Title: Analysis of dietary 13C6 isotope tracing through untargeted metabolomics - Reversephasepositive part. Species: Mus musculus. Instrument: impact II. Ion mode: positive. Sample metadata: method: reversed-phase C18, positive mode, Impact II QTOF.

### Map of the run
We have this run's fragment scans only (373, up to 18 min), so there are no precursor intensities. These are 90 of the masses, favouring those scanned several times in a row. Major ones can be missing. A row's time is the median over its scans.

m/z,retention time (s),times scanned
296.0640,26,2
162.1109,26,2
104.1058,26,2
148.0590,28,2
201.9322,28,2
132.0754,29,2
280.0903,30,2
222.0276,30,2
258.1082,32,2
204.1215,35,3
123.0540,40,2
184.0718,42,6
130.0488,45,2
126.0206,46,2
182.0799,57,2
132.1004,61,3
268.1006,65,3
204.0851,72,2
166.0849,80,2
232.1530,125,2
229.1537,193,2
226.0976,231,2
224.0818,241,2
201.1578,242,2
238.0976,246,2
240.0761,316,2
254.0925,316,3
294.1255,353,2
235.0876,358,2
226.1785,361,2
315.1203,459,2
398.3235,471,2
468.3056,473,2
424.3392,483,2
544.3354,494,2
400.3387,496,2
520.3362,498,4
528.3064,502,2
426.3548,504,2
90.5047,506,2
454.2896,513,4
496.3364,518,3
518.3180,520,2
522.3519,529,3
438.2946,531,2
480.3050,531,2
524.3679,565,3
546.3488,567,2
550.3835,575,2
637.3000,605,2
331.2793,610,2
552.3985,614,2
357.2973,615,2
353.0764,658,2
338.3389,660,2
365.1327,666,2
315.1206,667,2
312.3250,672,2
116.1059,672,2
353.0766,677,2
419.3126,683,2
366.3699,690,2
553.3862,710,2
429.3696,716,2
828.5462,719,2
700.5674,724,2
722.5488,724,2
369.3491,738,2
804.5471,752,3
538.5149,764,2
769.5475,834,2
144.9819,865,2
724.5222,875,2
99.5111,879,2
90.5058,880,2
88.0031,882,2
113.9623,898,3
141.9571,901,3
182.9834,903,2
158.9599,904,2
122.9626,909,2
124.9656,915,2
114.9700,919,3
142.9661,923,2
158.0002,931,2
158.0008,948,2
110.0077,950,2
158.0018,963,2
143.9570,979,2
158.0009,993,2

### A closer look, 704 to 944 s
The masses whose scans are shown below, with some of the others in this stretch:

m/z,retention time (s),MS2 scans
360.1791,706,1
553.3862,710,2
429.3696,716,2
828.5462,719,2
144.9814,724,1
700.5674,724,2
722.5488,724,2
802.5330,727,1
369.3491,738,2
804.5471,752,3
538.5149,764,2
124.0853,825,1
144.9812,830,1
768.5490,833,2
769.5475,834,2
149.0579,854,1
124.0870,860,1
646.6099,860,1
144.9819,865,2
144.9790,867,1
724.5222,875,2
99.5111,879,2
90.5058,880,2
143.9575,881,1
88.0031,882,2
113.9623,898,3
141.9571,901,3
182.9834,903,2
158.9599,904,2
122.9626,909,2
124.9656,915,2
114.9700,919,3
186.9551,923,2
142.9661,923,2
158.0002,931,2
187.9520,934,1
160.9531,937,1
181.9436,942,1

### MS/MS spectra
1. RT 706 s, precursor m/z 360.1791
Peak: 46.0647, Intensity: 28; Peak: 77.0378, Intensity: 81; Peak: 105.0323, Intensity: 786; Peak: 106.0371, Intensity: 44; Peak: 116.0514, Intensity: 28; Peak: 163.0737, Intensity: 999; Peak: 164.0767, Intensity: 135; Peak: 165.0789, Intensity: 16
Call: [M+NH4]+ of C20H22O5; probably Di(propylene glycol) dibenzoate, CC(COCC(C)OC(=O)c1ccccc1)OC(=O)c1ccccc1 or a near isomer. Class: Benzene and substituted derivatives.
Peak assignments:
- 77.0378: C6H5+
- 105.0323: C7H5O+
- 163.0737: C10H11O2+
Ranked candidates for C20H22O5 [M+NH4]+:
- Di(propylene glycol) dibenzoate, CC(COCC(C)OC(=O)c1ccccc1)OC(=O)c1ccccc1, p=0.36
- 2-(2-benzoyloxypropoxy)propyl benzoate, CC(COC(=O)c1ccccc1)OCC(C)OC(=O)c1ccccc1, p=0.14
- 2-(1-benzoyloxypropan-2-yloxy)propyl benzoate, CC(COC(=O)c1ccccc1)OC(C)COC(=O)c1ccccc1, p=0.06
- 3-(3-benzoyloxypropoxy)propyl benzoate, O=C(OCCCOCCCOC(=O)c1ccccc1)c1ccccc1, p=0.04
- something else, p=0.40

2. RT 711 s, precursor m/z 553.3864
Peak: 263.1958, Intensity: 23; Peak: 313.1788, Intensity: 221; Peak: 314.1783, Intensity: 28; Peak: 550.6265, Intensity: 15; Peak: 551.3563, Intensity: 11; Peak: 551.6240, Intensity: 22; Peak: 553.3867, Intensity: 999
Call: Best ion formula, uncertain: C30H58NaO5S+.
Peak assignments:
- 263.1958: C15H28NaO2+
- 553.3867: C30H58NaO5S+ precursor
Ranked candidates for C30H58O5S [M+Na]+:
- Didodecyl 3,3'-sulphinylbispropionate, CCCCCCCCCCCCOC(=O)CC[S+]([O-])CCC(=O)OCCCCCCCCCCCC, p=0.37
- something else, p=0.63

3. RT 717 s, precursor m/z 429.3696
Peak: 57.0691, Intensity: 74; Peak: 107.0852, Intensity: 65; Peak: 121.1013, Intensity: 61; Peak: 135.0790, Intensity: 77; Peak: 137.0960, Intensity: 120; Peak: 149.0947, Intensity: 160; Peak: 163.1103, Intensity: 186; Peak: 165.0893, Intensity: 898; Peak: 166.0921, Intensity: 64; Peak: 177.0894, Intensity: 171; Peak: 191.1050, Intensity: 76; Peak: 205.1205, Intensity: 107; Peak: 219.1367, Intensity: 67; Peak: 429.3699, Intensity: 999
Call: Ion formula C29H49O2+; adduct and structure open.
Peak assignments:
- 57.0691: C4H9+
- 107.0852: C8H11+
- 135.0790: C9H11O+
- 149.0947: C10H13O+
- 163.1103: C11H15O+
- 165.0893: C10H13O2+
- 177.0894: C11H13O2+
- 191.1050: C12H15O2+
- 205.1205: C13H17O2+
- 219.1367: C14H19O2+
- 429.3699: C29H49O2+ precursor
Ranked candidates for C29H48O2 [M+H]+:
- Cc1c(C)c2c(c(C)c1O)CCC(C)(C=CCC(C)CCCC(C)CCCC(C)C)O2, p=0.26
- something else, p=0.74

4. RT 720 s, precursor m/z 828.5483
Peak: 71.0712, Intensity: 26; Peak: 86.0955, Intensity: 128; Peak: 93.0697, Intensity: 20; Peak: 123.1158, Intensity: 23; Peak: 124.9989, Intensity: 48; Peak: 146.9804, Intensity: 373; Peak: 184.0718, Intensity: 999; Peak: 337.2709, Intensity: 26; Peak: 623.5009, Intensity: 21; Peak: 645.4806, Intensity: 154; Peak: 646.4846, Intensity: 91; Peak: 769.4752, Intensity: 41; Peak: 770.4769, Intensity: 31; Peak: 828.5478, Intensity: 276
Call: Likely the lipid PC 40:9 (C48H78NO8P, [M+H]+).
Peak assignments:
- 86.0955: C5H12N+
- 124.9989: C2H6O4P+
- 184.0718: C5H15NO4P+
- 769.4752: C45H70O8P+ (C3H9N lost)
- 828.5478: C48H79NO8P+ precursor

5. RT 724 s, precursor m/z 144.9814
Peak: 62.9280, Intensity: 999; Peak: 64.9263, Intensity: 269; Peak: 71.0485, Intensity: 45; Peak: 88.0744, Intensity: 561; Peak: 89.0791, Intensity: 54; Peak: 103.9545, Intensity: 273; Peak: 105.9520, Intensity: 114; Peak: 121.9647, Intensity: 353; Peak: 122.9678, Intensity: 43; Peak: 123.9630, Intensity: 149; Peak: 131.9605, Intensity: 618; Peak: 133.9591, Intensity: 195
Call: Reads as inorganic or metal-containing ion.

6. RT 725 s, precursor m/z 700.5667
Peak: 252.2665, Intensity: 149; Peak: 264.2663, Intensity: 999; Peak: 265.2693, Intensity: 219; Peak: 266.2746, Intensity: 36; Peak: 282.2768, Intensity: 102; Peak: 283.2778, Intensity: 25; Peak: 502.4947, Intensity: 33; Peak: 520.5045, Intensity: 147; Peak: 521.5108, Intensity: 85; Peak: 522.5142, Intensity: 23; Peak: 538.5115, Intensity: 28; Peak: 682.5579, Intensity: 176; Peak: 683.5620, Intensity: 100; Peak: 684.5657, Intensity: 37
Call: Fragments are those of a hexosylceramide. Mass fits HexCer 18:1;O2/16:0, C40H77NO8, as [M+H]+.
Peak assignments:
- 252.2665: C17H34N+
- 264.2663: C18H34N+
- 282.2768: C18H36NO+
- 520.5045: C34H66NO2+
- 682.5579: C40H76NO7+ (H2O lost)

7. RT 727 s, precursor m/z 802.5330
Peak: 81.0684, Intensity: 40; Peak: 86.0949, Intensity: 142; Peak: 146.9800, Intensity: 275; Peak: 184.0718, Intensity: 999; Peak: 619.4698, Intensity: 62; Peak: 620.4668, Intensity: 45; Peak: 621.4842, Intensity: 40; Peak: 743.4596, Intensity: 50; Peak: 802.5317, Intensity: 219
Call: Best ion formula, uncertain: C44H78NNaO8P+.
Peak assignments:
- 81.0684: C6H9+
- 86.0949: C5H12N+
- 146.9800: C2H5NaO4P+
- 621.4842: C41H65O4+
- 802.5317: C44H78NNaO8P+ precursor

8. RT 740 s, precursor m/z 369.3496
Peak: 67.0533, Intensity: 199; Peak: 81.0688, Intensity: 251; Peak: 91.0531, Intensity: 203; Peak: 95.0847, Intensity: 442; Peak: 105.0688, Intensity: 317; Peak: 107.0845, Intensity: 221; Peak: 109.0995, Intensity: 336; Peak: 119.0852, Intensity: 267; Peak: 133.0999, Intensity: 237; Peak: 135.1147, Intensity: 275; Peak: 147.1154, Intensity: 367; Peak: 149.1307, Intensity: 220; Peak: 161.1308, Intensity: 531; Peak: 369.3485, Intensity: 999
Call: Ion formula C27H45+; adduct and structure open. Class: Steroids and steroid derivatives.
Peak assignments:
- 67.0533: C5H7+
- 81.0688: C6H9+
- 91.0531: C7H7+
- 95.0847: C7H11+
- 105.0688: C8H9+
- 107.0845: C8H11+
- 109.0995: C8H13+
- 133.0999: C10H13+
- 135.1147: C10H15+
- 147.1154: C11H15+
- 149.1307: C11H17+
- 161.1308: C12H17+
- 369.3485: C27H45+ precursor

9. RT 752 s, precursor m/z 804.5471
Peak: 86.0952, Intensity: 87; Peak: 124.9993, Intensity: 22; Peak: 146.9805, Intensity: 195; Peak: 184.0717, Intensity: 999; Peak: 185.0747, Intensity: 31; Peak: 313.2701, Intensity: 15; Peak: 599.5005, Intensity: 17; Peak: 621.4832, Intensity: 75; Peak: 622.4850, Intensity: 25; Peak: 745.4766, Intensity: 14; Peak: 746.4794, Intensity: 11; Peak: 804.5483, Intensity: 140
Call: [M+H]+ of PC 38:7, C46H78NO8P.
Peak assignments:
- 86.0952: C5H12N+
- 184.0717: C5H15NO4P+
- 804.5483: C46H79NO8P+ precursor

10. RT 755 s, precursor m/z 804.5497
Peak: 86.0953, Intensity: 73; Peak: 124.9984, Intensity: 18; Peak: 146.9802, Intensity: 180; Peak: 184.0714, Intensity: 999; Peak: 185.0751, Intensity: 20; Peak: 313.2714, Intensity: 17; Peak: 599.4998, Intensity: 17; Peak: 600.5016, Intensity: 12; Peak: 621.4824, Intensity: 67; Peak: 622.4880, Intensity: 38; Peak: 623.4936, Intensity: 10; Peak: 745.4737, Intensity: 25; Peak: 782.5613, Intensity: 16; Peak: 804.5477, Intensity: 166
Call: [M+H]+ of PC 38:7, C46H78NO8P.
Peak assignments:
- 86.0953: C5H12N+
- 184.0714: C5H15NO4P+
- 621.4824: C41H65O4+
- 804.5477: C46H79NO8P+ precursor

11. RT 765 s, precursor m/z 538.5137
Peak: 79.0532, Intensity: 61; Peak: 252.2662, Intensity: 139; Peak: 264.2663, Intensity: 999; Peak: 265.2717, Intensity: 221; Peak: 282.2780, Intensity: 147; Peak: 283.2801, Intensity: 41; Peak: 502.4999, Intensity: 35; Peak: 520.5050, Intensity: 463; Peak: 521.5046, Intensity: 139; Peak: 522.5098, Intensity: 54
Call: ceramide; Cer 18:1;O2/16:0; C34H67NO3; [M+H]+.
Peak assignments:
- 79.0532: C6H7+
- 252.2662: C17H34N+
- 264.2663: C18H34N+
- 520.5050: C34H66NO2+ (H2O lost)

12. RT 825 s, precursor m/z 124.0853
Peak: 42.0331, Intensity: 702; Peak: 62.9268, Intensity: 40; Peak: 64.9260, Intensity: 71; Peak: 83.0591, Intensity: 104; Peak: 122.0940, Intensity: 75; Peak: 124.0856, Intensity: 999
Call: Likely formula C6H9N3 ([M+H]+, ion C6H10N3+).
Peak assignments:
- 42.0331: C2H4N+ (C4H6N2 lost)
- 83.0591: C4H7N2+ (C2H3N lost)
- 124.0856: C6H10N3+ precursor
Ranked candidates for C6H9N3 [M+H]+:
- 2,4,6-trimethyl-1,3,5-triazine, Cc1nc(C)nc(C)n1, p=0.35
- 3,3'-Iminobispropanenitrile, N#CCCNCCC#N, p=0.10
- 2,5-dimethylpyrimidin-4-amine, Cc1ncc(C)c(N)n1, p=0.03
- something else, p=0.52

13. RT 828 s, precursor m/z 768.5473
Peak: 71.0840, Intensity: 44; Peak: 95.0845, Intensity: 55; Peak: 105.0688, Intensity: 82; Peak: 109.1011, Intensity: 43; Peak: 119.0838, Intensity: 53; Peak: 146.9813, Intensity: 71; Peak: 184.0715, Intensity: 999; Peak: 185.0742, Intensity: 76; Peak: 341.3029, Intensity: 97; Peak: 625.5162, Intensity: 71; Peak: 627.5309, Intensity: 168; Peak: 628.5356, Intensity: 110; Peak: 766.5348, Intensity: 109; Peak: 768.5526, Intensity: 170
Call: Ion formula C43H79NO8P+; adduct and structure open. Class: Glycerophospholipids.
Peak assignments:
- 71.0840: C5H11+
- 95.0845: C7H11+
- 105.0688: C8H9+
- 119.0838: C9H11+
- 184.0715: C5H15NO4P+
- 341.3029: C21H41O3+
- 627.5309: C41H71O4+
- 628.5356: C37H75NO4P+
- 768.5526: C43H79NO8P+ precursor

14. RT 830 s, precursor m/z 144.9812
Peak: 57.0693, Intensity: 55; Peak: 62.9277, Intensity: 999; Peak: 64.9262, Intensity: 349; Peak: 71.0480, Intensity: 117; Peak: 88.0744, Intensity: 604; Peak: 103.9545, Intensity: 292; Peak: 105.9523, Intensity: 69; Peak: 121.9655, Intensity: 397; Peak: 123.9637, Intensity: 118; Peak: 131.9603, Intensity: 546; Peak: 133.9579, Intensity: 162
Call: Reads as inorganic or metal-containing ion.

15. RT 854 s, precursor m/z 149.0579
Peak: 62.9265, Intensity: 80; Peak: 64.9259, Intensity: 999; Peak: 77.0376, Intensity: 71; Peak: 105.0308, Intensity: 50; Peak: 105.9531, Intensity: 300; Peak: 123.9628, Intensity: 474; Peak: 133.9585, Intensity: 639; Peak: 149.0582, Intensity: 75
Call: Best ion formula, uncertain: C9H9O2+. A better scan would help confirm this. Much of the strong signal is not assigned to this ion.

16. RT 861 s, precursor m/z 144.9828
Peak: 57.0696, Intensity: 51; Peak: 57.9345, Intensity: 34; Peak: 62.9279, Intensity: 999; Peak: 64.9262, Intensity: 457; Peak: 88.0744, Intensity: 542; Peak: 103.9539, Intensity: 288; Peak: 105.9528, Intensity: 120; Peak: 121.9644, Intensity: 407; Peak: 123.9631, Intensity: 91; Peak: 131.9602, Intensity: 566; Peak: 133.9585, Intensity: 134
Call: Reads as inorganic or metal-containing ion.

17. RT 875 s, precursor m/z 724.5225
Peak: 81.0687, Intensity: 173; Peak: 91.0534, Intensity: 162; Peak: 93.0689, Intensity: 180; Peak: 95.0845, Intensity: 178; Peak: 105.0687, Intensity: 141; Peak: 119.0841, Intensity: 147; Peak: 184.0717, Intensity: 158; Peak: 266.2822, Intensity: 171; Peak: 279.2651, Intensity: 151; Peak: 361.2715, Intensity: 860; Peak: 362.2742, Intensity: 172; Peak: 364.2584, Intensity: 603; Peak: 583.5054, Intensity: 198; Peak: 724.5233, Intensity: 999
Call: Ion formula C41H75NO7P+; adduct and structure open. Class: Glycerophospholipids.
Peak assignments:
- 81.0687: C6H9+
- 91.0534: C7H7+
- 93.0689: C7H9+
- 95.0845: C7H11+
- 105.0687: C8H9+
- 119.0841: C9H11+
- 184.0717: C5H15NO4P+
- 266.2822: C18H36N+
- 279.2651: C19H35O+
- 361.2715: C23H37O3+
- 724.5233: C41H75NO7P+ precursor

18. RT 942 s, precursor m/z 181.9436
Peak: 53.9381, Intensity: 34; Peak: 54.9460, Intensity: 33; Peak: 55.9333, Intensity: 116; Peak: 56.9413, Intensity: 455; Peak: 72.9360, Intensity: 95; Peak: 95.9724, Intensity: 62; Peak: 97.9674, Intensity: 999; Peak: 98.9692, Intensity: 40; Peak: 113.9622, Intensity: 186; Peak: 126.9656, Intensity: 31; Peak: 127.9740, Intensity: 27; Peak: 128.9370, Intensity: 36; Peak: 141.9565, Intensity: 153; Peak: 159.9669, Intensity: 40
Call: Reads as inorganic or metal-containing ion.

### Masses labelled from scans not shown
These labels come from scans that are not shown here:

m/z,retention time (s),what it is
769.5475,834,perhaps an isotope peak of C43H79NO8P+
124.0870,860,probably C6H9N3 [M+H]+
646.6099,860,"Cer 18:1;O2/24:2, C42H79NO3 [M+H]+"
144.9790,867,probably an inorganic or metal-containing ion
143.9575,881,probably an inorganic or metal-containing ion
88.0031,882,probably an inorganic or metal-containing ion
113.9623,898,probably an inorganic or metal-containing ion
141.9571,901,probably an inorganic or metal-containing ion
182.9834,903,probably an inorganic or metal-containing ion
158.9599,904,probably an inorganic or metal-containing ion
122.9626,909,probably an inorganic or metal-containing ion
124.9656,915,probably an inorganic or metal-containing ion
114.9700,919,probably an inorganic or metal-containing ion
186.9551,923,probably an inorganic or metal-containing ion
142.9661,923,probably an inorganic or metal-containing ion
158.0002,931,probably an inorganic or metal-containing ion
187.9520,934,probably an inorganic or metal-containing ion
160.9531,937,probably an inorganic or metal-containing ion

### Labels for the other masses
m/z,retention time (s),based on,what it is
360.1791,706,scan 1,"likely Di(propylene glycol) dibenzoate or an isomer, C20H22O5 [M+NH4]+, usually a lab contaminant"
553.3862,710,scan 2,tentatively C30H58NaO5S+
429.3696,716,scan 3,C29H49O2+
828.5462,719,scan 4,"likely PC 40:9, C48H78NO8P [M+H]+"
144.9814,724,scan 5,probably an inorganic or metal-containing ion
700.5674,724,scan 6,"HexCer 18:1;O2/16:0, C40H77NO8 [M+H]+"
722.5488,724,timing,probably [M+Na]+ of the molecule that gives 700.5674 (HexCer 18:1;O2/16:0)
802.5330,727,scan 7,tentatively C44H78NNaO8P+
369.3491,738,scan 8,C27H45+
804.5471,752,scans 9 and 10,"PC 38:7, C46H78NO8P [M+H]+"
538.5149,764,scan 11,"Cer 18:1;O2/16:0, C34H67NO3 [M+H]+"
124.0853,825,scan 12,probably C6H9N3 [M+H]+
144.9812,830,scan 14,probably an inorganic or metal-containing ion
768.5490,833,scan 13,C43H79NO8P+
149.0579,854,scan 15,tentatively C9H9O2+ (the spectrum may be mixed)
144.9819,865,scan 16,probably an inorganic or metal-containing ion
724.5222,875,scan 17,C41H75NO7P+
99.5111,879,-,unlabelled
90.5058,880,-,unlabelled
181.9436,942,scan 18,probably an inorganic or metal-containing ion

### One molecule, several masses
- At 724 s, 2 masses probably come from one molecule, HexCer 18:1;O2/16:0 (C40H77NO8): 700.5674 [M+H]+ and 722.5488 [M+Na]+.